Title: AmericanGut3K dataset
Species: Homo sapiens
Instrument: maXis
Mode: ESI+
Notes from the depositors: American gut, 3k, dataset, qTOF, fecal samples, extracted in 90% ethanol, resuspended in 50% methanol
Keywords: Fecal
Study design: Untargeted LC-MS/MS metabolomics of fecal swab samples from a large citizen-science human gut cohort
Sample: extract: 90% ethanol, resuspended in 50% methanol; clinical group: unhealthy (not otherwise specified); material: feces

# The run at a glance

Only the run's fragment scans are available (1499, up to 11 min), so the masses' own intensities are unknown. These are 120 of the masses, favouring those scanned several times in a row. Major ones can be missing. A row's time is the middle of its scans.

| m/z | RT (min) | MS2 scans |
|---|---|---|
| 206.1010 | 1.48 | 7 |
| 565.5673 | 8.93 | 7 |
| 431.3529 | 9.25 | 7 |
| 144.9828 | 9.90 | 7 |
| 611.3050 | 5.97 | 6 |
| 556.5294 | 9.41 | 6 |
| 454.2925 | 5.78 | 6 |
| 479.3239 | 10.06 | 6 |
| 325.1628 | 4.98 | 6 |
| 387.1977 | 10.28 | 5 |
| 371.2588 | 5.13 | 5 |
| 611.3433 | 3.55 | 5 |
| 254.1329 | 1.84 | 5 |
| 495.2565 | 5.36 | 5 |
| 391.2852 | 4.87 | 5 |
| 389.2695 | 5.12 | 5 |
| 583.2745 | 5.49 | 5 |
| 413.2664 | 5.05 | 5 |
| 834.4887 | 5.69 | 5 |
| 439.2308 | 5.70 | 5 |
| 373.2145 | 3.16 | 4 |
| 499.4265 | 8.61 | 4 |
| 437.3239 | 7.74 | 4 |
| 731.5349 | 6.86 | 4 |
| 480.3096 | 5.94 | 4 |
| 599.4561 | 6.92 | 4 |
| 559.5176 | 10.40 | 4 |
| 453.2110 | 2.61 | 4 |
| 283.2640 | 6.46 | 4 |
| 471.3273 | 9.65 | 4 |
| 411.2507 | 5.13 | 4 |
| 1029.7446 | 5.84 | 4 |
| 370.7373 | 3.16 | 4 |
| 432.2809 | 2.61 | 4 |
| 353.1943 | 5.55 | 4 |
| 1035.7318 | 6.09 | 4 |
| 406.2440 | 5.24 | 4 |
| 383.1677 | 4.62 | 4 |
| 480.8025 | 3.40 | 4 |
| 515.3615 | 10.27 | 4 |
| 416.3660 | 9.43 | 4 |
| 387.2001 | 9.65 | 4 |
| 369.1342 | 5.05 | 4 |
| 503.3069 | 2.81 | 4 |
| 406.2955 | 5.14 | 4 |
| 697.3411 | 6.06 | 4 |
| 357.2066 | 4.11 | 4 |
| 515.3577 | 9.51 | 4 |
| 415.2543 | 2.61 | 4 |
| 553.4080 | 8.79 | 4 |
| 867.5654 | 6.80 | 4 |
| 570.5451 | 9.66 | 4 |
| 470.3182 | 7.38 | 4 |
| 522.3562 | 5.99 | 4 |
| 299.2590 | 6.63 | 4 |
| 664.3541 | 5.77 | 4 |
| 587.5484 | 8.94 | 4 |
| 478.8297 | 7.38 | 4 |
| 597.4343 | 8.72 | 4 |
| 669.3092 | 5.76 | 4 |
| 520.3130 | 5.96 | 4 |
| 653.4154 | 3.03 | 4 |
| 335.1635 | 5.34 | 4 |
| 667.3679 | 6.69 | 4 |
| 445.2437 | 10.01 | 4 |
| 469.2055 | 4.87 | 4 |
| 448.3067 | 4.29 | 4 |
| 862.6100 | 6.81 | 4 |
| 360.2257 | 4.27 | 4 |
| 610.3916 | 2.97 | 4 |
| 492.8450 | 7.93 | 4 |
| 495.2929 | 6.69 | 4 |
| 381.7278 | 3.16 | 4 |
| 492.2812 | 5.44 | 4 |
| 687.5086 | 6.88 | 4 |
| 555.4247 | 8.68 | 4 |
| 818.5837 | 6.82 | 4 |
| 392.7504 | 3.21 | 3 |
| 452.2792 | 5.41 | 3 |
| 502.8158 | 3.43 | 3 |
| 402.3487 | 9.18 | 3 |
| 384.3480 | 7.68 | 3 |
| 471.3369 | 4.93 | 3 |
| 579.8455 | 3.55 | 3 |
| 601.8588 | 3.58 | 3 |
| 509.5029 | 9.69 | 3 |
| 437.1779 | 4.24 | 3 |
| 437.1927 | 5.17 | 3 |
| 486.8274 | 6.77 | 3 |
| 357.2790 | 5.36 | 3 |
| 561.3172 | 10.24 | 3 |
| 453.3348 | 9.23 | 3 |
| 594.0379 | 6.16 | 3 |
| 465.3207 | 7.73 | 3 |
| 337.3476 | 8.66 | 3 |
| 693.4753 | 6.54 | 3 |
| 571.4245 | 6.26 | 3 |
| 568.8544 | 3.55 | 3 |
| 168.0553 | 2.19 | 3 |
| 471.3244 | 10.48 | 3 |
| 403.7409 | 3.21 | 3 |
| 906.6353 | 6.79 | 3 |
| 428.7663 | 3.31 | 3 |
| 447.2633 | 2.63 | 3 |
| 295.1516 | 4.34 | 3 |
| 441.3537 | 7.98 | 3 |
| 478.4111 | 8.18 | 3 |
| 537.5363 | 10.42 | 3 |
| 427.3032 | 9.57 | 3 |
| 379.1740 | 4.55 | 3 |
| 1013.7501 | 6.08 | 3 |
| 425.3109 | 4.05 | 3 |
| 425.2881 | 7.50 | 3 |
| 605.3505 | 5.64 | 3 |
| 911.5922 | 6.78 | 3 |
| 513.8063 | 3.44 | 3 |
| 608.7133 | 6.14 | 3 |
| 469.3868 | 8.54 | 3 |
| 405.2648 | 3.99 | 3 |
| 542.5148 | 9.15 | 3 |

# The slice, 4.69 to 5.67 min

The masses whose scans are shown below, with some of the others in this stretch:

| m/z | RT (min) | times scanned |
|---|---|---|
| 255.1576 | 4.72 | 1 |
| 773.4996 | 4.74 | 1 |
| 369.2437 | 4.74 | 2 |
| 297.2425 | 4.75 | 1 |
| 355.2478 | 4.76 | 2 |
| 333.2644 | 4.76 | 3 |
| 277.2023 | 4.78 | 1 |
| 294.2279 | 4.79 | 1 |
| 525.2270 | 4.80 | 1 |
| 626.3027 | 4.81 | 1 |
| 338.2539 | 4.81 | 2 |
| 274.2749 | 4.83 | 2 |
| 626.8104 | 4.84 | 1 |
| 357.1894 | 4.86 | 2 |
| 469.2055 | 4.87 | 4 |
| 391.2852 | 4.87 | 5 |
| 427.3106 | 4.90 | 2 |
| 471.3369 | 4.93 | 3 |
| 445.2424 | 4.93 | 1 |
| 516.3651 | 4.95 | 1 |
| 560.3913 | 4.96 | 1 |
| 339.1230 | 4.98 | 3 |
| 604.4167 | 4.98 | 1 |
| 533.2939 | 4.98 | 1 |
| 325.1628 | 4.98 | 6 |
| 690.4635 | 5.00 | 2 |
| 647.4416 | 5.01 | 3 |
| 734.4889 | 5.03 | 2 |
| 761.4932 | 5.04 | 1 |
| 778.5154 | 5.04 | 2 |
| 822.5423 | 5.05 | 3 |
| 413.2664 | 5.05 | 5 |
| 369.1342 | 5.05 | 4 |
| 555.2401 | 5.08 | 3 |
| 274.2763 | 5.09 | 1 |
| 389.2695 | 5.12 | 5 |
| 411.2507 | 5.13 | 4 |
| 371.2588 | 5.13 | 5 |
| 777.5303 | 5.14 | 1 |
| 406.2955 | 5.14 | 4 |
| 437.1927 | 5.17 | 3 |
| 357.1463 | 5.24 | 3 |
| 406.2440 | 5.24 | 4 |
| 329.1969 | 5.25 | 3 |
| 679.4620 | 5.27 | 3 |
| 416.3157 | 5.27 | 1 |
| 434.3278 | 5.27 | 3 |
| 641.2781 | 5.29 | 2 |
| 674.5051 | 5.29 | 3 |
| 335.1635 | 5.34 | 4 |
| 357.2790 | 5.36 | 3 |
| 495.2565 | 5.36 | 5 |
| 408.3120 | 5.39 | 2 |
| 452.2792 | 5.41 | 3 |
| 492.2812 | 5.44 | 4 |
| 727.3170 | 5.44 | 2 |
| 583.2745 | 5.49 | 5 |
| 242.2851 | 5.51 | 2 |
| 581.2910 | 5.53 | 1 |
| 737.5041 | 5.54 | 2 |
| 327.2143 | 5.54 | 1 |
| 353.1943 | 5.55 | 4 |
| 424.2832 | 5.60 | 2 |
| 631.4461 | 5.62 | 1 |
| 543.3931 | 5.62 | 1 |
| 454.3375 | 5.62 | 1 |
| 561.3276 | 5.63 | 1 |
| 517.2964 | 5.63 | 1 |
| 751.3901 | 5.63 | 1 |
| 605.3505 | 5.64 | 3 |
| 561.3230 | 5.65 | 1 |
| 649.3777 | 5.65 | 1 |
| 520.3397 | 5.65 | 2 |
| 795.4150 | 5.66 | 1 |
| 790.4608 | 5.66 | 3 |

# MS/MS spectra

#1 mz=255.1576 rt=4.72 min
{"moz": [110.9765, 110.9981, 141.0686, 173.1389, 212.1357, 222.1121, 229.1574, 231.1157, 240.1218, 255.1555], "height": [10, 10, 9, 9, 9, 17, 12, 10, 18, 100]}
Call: Tentative composition C12H24NaO4+. A better scan would help confirm this.

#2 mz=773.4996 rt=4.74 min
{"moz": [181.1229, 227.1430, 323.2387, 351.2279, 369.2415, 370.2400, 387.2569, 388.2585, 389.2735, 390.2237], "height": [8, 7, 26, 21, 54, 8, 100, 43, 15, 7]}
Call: Tentative composition C48H69O8+. Some main peaks are unassigned, so the spectrum may be mixed.

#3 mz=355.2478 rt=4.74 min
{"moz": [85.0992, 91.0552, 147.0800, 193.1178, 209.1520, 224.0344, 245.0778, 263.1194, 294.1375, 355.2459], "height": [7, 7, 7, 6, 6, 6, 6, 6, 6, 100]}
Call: Tentative composition C18H36NaO5+. This ion alone may not settle the call.

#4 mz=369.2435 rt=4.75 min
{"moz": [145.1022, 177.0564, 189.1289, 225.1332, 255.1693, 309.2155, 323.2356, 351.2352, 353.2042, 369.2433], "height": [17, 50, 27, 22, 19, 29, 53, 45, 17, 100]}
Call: Tentative composition C24H33O3+.

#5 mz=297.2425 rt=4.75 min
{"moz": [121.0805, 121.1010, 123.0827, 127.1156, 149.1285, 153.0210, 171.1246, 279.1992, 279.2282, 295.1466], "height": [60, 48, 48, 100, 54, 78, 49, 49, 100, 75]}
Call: Composition C18H33O3+; not identified further. Some main peaks are unassigned, so the spectrum may be mixed.

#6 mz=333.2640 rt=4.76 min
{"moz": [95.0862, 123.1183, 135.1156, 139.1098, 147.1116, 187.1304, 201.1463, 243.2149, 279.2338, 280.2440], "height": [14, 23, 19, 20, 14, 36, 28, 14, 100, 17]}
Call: Tentative composition C18H37O5+. A better scan would help confirm this.

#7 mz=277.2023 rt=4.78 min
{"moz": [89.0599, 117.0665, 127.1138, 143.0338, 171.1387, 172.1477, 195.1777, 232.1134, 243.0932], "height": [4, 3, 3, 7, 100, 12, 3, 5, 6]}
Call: Tentative composition C14H29O5+. A better scan would help confirm this.

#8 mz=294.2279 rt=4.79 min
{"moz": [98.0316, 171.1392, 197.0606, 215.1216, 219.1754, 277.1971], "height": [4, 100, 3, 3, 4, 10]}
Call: Tentative composition C14H32NO5+. This ion alone may not settle the call. Some main peaks are unassigned, so the spectrum may be mixed.

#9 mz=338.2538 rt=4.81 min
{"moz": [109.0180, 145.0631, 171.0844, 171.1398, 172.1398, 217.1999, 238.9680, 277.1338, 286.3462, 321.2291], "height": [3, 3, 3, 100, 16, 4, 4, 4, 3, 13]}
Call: Composition C16H36NO6+; not identified further. This ion alone may not settle the call. Some main peaks are unassigned, so the spectrum may be mixed.

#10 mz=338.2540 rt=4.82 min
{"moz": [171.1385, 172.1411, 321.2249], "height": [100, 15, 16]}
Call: Composition C16H36NO6+; not identified further. This ion alone may not settle the call. Estimated probability 0.96.
Peaks:
- 171.1385 C10H19O2+
- 321.2249 C16H33O6+ (NH3 lost)

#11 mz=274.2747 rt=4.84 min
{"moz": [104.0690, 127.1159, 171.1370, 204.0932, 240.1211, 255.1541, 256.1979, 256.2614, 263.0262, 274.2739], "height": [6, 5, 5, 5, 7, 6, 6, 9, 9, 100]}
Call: Composition C16H36NO2+; not identified further. A better scan would help confirm this.

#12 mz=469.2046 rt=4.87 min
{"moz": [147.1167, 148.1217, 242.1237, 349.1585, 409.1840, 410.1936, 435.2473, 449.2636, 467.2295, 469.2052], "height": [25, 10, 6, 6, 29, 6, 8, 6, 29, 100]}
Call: Tentative composition C21H34NaO10+.

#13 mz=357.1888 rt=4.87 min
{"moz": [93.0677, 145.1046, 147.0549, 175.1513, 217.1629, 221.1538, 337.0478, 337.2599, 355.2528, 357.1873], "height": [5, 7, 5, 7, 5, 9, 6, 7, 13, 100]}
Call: Tentative composition C16H30NaO7+. This spectrum alone may not be enough to confirm it.

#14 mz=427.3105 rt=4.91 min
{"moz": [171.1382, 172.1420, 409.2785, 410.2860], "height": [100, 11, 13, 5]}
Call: Low-mass fragments fit 171.1382 C10H19O2+. Formula candidates: C22H43N4O2S+, score 0.35. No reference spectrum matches.

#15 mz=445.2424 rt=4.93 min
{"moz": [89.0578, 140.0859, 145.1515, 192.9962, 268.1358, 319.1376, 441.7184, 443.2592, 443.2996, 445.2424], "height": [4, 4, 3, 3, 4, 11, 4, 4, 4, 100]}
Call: Tentative composition C20H38NaO9+. A better scan would help confirm this.

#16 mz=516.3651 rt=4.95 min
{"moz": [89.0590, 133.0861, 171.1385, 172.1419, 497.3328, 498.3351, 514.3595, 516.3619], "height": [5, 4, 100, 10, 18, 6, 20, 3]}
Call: Low-mass fragments fit 171.1385 C10H19O2+. Formula candidates: C26H50N3O7+, score 0.17. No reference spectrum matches.

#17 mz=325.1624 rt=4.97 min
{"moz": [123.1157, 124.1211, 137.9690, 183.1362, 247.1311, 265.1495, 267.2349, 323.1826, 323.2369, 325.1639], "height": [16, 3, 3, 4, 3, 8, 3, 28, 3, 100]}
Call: Tentative composition C15H26NaO6+. A better scan would help confirm this.

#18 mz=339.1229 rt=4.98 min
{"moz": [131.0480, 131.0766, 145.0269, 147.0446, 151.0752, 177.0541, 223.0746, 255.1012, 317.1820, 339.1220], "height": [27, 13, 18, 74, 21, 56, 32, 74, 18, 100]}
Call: Likely Demethoxycurcumin, COc1cc(C=CC(=O)CC(=O)C=Cc2ccc(O)cc2)ccc1O (C20H18O5, [M+H]+). Estimated probability 0.77.
Peaks:
- 131.0480 C9H7O+
- 147.0446 C9H7O2+ coumaroyl acylium
- 151.0752 C9H11O2+
- 177.0541 C10H9O3+ feruloyl acylium
- 223.0746 C15H11O2+
- 255.1012 C16H15O3+ (C4H4O2 lost)
- 339.1220 precursor
Possible structures for C20H18O5 [M+H]+ (probability):
- Demethoxycurcumin, COc1cc(C=CC(=O)CC(=O)C=Cc2ccc(O)cc2)ccc1O (77%)
- not listed (23%)

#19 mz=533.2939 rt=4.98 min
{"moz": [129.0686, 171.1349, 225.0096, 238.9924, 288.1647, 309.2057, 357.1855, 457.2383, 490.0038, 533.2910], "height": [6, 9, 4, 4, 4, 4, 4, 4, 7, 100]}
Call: Composition C24H46NaO11+; not identified further. A better scan would help confirm this.

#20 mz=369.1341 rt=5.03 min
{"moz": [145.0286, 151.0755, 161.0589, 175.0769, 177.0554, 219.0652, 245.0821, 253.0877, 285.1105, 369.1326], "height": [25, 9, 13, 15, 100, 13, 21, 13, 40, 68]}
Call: C21H20O6, seen as [M+H]+. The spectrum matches curcumin, c1(O)ccc(C=CC(=O)CC(=O)C=Cc2ccc(O)c(OC)c2)cc1OC (MSI level 2). Ambiguous: COc1ccc(C=CC(=O)CC(=O)C=Cc2cccc(O)c2OC)cc1O fits too.
Peaks:
- 145.0286 C9H5O2+
- 151.0755 C9H11O2+
- 161.0589 C10H9O2+
- 177.0554 C10H9O3+
- 219.0652 C12H11O4+
- 285.1105 C17H17O4+ (C4H4O2 lost)
- 369.1326 precursor

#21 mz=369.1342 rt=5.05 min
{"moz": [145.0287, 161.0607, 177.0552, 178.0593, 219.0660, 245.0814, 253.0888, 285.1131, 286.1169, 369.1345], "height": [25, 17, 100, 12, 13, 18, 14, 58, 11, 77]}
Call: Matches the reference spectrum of curcumin. Formula C21H20O6, ion [M+H]+, structure COc1cc(C=CC(=O)CC(=O)C=Cc2ccc(O)c(OC)c2)ccc1O. The spectrum does not separate it from COc1cc(C=CC(=O)C=C(O)C=Cc2ccc(O)c(OC)c2)ccc1O.
Peaks:
- 145.0287 C9H5O2+
- 177.0552 C10H9O3+
- 219.0660 C12H11O4+
- 245.0814 C14H13O4+
- 285.1131 C17H17O4+ (C4H4O2 lost)
- 369.1345 precursor

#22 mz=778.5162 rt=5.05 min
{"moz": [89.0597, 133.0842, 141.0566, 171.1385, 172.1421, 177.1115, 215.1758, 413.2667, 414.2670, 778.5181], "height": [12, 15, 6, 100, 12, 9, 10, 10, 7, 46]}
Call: Composition C36H76NO16+; not identified further. This ion alone may not settle the call. Estimated probability 0.95.
Peaks:
- 89.0597 C4H9O2+
- 171.1385 C10H19O2+
- 177.1115 C8H17O4+
- 413.2667 C26H37O4+
- 414.2670 C18H40NO9+
- 778.5181 precursor

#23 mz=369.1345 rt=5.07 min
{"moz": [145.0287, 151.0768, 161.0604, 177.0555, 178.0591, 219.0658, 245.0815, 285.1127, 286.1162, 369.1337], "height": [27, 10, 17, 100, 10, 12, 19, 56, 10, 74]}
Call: Level 2: curcumin | C21H20O6 | [M+H]+ | COc1cc(C=CC(=O)CC(=O)C=Cc2ccc(O)c(OC)c2)ccc1O Ambiguous: COc1cc(C=CC(=O)C=C(O)C=Cc2ccc(O)c(OC)c2)ccc1O fits too.
Peaks:
- 145.0287 C9H5O2+
- 219.0658 C12H11O4+
- 245.0815 C14H13O4+
- 285.1127 C17H17O4+ (C4H4O2 lost)
- 369.1337 precursor

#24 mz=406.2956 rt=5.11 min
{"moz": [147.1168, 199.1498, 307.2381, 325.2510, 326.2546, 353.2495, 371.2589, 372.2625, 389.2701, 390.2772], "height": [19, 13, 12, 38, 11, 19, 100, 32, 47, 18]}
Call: C24H40NO4+; most likely C24H36O4 as [M+NH4]+. No structure assigned. Estimated probability 0.96.
Peaks:
- 147.1168 C11H15+
- 325.2510 C23H33O+
- 371.2589 C24H35O3+ (H2O + NH3 lost)
- 389.2701 C24H37O4+ (NH3 lost)
- 390.2772 C24H38O4+•
Possible structures for C24H36O4 [M+NH4]+ (probability):
- 3,12-Diketocholanic acid, CC(CCC(=O)O)C1CCC2C3CCC4CC(=O)CCC4(C)C3CC(=O)C12C (40%)
- 3,7-Diketocholanic acid, CC(CCC(=O)O)C1CCC2C3C(=O)CC4CC(=O)CCC4(C)C3CCC12C (3%)
- not listed (57%)

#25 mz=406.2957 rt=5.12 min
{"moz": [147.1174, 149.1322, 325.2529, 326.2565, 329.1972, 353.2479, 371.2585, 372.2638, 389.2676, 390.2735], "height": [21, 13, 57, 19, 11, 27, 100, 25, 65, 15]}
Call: Composition C24H40NO4+; not identified further. Estimated probability 1.00. Likely class: Steroids and steroid derivatives.
Peaks:
- 147.1174 C11H15+
- 149.1322 C11H17+
- 325.2529 C23H33O+
- 353.2479 C24H33O2+ (2 H2O + NH3 lost)
- 371.2585 C24H35O3+ (H2O + NH3 lost)
- 389.2676 C24H37O4+ (NH3 lost)

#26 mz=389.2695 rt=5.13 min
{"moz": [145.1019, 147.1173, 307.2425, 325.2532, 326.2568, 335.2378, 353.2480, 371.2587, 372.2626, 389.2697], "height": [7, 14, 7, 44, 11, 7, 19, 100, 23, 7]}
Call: Appears at about the same time as scan 24, and together they fit one molecule, C24H36O4, as [M+NH4]+ there and [M+H]+ here. That would make the ion C24H37O4+.
Peaks:
- 145.1019 C11H13+
- 147.1173 C11H15+
- 307.2425 C23H31+
- 325.2532 C23H33O+ (CH2O2 + H2O lost)
- 335.2378 C24H31O+ (3 H2O lost)
- 353.2480 C24H33O2+ (2 H2O lost)
- 371.2587 C24H35O3+ (H2O lost)
- 389.2697 precursor

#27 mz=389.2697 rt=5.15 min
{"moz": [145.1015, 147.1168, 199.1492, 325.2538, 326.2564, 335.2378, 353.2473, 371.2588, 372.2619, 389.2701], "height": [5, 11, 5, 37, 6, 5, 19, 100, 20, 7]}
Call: Elutes with scan 24, and the two masses fit one molecule, C24H36O4, as [M+NH4]+ there and [M+H]+ here. So this ion is probably C24H37O4+.
Peaks:
- 145.1015 C11H13+
- 147.1168 C11H15+
- 325.2538 C23H33O+ (CH2O2 + H2O lost)
- 335.2378 C24H31O+ (3 H2O lost)
- 353.2473 C24H33O2+ (2 H2O lost)
- 371.2588 C24H35O3+ (H2O lost)
- 389.2701 precursor

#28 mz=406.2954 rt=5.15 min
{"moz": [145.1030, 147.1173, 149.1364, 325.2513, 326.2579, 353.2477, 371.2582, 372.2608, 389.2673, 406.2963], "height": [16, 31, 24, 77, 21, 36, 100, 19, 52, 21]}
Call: C24H40NO4+; most likely C24H36O4 as [M+NH4]+. No structure assigned. Estimated probability 0.95. Likely class: Steroids and steroid derivatives.
Peaks:
- 147.1173 C11H15+
- 325.2513 C23H33O+
- 326.2579 C23H34O+•
- 353.2477 C24H33O2+ (2 H2O + NH3 lost)
- 371.2582 C24H35O3+ (H2O + NH3 lost)
- 389.2673 C24H37O4+ (NH3 lost)
- 406.2963 precursor
Possible structures for C24H36O4 [M+NH4]+ (probability):
- 3,12-Diketocholanic acid, CC(CCC(=O)O)C1CCC2C3CCC4CC(=O)CCC4(C)C3CC(=O)C12C (40%)
- 3,7-Diketocholanic acid, CC(CCC(=O)O)C1CCC2C3C(=O)CC4CC(=O)CCC4(C)C3CCC12C (3%)
- not listed (57%)

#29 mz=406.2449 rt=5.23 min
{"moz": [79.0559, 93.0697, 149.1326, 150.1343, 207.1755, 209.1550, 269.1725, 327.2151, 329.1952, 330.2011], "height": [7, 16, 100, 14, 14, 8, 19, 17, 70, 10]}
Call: C19H36NO8+; most likely C19H32O8 as [M+NH4]+. No structure assigned. Estimated probability 0.95.
Peaks:
- 93.0697 C7H9+
- 149.1326 C11H17+
- 269.1725 C15H25O4+
- 327.2151 C18H31O5+ (CH5NO3 lost)
- 329.1952 C17H29O6+ (C2H7NO2 lost)

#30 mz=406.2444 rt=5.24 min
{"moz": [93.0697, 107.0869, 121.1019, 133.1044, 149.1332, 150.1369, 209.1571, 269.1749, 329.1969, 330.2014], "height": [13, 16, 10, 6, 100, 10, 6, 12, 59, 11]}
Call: C19H36NO8+; most likely C19H32O8 as [M+NH4]+. No structure assigned. Estimated probability 0.96.
Peaks:
- 93.0697 C7H9+
- 121.1019 C9H13+
- 149.1332 C11H17+
- 269.1749 C15H25O4+
- 329.1969 C17H29O6+ (C2H7NO2 lost)

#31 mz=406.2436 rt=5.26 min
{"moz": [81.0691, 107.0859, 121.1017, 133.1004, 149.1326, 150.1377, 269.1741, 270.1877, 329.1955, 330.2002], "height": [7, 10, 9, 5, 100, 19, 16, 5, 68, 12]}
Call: C19H36NO8+; most likely C19H32O8 as [M+NH4]+. No structure assigned. Estimated probability 0.95.
Peaks:
- 81.0691 C6H9+
- 107.0859 C8H11+
- 121.1017 C9H13+
- 149.1326 C11H17+
- 269.1741 C15H25O4+
- 329.1955 C17H29O6+ (C2H7NO2 lost)

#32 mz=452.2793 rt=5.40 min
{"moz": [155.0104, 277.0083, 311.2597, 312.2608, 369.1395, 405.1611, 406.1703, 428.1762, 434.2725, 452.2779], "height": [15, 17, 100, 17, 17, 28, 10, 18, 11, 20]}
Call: [M+H]+ of LPE 16:1, C21H42NO7P (rule-based lipid annotation).
Peaks:
- 155.0104 C3H8O5P+
- 452.2779 precursor

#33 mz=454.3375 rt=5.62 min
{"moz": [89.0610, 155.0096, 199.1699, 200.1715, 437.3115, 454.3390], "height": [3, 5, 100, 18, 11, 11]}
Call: Mass differences fit NH3 to 437.3115. No formula scored well. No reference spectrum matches.

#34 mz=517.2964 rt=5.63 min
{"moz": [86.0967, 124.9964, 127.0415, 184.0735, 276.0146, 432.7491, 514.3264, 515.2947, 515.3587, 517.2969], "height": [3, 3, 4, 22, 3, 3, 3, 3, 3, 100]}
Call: Low-mass fragments fit 86.0967 C5H12N+. No formula scored well. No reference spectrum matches.

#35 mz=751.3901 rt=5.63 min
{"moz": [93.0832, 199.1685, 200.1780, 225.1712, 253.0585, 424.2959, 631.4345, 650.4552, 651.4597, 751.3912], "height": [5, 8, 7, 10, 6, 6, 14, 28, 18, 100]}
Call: No formula scored well. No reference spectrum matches.

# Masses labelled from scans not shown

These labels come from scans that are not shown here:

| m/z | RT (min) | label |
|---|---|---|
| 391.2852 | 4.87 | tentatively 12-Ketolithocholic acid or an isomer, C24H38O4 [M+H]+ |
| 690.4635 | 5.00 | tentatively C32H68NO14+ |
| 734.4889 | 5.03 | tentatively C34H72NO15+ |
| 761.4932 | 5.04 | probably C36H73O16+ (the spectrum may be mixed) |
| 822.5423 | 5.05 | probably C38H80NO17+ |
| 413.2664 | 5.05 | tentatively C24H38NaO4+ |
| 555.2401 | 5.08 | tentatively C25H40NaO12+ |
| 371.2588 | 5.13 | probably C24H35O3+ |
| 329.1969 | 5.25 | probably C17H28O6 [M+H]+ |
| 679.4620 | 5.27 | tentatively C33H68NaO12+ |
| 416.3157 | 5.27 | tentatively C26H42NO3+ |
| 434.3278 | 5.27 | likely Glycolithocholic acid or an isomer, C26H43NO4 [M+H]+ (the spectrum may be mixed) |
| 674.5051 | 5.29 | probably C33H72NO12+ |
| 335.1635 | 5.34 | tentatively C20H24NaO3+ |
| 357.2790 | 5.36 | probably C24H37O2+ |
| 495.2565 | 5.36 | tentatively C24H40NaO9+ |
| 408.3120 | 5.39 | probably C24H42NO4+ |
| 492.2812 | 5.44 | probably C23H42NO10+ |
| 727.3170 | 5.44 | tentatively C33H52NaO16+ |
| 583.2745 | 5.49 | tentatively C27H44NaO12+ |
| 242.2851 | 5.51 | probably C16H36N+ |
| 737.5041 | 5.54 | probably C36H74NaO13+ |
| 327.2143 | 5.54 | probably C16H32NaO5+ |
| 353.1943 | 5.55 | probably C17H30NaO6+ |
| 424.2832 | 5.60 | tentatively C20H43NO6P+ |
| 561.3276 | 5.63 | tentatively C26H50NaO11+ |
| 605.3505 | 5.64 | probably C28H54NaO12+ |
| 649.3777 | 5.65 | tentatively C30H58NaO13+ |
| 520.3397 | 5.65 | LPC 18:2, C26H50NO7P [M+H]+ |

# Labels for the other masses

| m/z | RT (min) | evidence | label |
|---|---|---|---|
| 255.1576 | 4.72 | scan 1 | tentatively C12H24NaO4+ |
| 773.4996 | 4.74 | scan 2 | tentatively C48H69O8+ (the spectrum may be mixed) |
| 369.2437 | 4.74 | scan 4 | tentatively C24H33O3+ |
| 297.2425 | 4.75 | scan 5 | probably C18H33O3+ (the spectrum may be mixed) |
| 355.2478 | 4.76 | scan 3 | tentatively C18H36NaO5+ |
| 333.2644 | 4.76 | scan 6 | tentatively C18H37O5+ |
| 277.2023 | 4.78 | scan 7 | tentatively C14H29O5+ |
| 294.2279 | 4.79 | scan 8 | tentatively C14H32NO5+ (the spectrum may be mixed) |
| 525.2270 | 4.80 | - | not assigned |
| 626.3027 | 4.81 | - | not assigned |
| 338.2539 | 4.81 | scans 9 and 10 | probably C16H36NO6+ (the spectrum may be mixed) |
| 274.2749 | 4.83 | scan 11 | probably C16H36NO2+ |
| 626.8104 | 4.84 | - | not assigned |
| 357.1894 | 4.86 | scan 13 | tentatively C16H30NaO7+ |
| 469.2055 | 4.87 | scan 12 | tentatively C21H34NaO10+ |
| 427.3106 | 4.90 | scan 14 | not assigned |
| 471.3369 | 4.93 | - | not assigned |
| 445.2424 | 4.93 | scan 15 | tentatively C20H38NaO9+ |
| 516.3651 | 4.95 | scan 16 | not assigned |
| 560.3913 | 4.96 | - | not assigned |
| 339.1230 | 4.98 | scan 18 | likely Demethoxycurcumin, C20H18O5 [M+H]+ |
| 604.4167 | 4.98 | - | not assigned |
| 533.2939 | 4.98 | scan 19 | probably C24H46NaO11+ |
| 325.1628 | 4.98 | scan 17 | tentatively C15H26NaO6+ |
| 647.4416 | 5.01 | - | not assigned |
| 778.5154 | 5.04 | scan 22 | probably C36H76NO16+ |
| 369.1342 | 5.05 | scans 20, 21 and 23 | putatively curcumin or an isomer, C21H20O6 [M+H]+ |
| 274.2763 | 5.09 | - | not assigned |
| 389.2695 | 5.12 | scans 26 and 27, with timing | probably [M+H]+ of the molecule that gives 406.2955 (C24H36O4) |
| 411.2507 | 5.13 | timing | probably [M+Na]+ of the molecule that gives 406.2955 (C24H36O4) |
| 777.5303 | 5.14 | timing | probably [2M+H]+ of the molecule that gives 406.2955 (C24H36O4) |
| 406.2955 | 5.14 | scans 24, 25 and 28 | probably C24H36O4 [M+NH4]+ |
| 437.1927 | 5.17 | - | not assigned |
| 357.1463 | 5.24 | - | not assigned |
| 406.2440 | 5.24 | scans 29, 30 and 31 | probably C19H32O8 [M+NH4]+ |
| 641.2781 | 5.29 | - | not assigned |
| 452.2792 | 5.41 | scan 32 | LPE 16:1, C21H42NO7P [M+H]+ |
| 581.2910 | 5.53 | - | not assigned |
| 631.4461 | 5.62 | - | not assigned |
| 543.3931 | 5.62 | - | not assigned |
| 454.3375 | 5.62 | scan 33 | not assigned |
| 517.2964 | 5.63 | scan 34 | not assigned |
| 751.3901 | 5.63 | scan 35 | not assigned |
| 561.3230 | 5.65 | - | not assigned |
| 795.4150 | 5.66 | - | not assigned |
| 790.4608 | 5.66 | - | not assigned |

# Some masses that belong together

- At 5.14 min, 4 masses probably come from one molecule, C24H36O4: 406.2955 [M+NH4]+, 389.2695 [M+H]+, 411.2507 [M+Na]+ and 777.5303 [2M+H]+.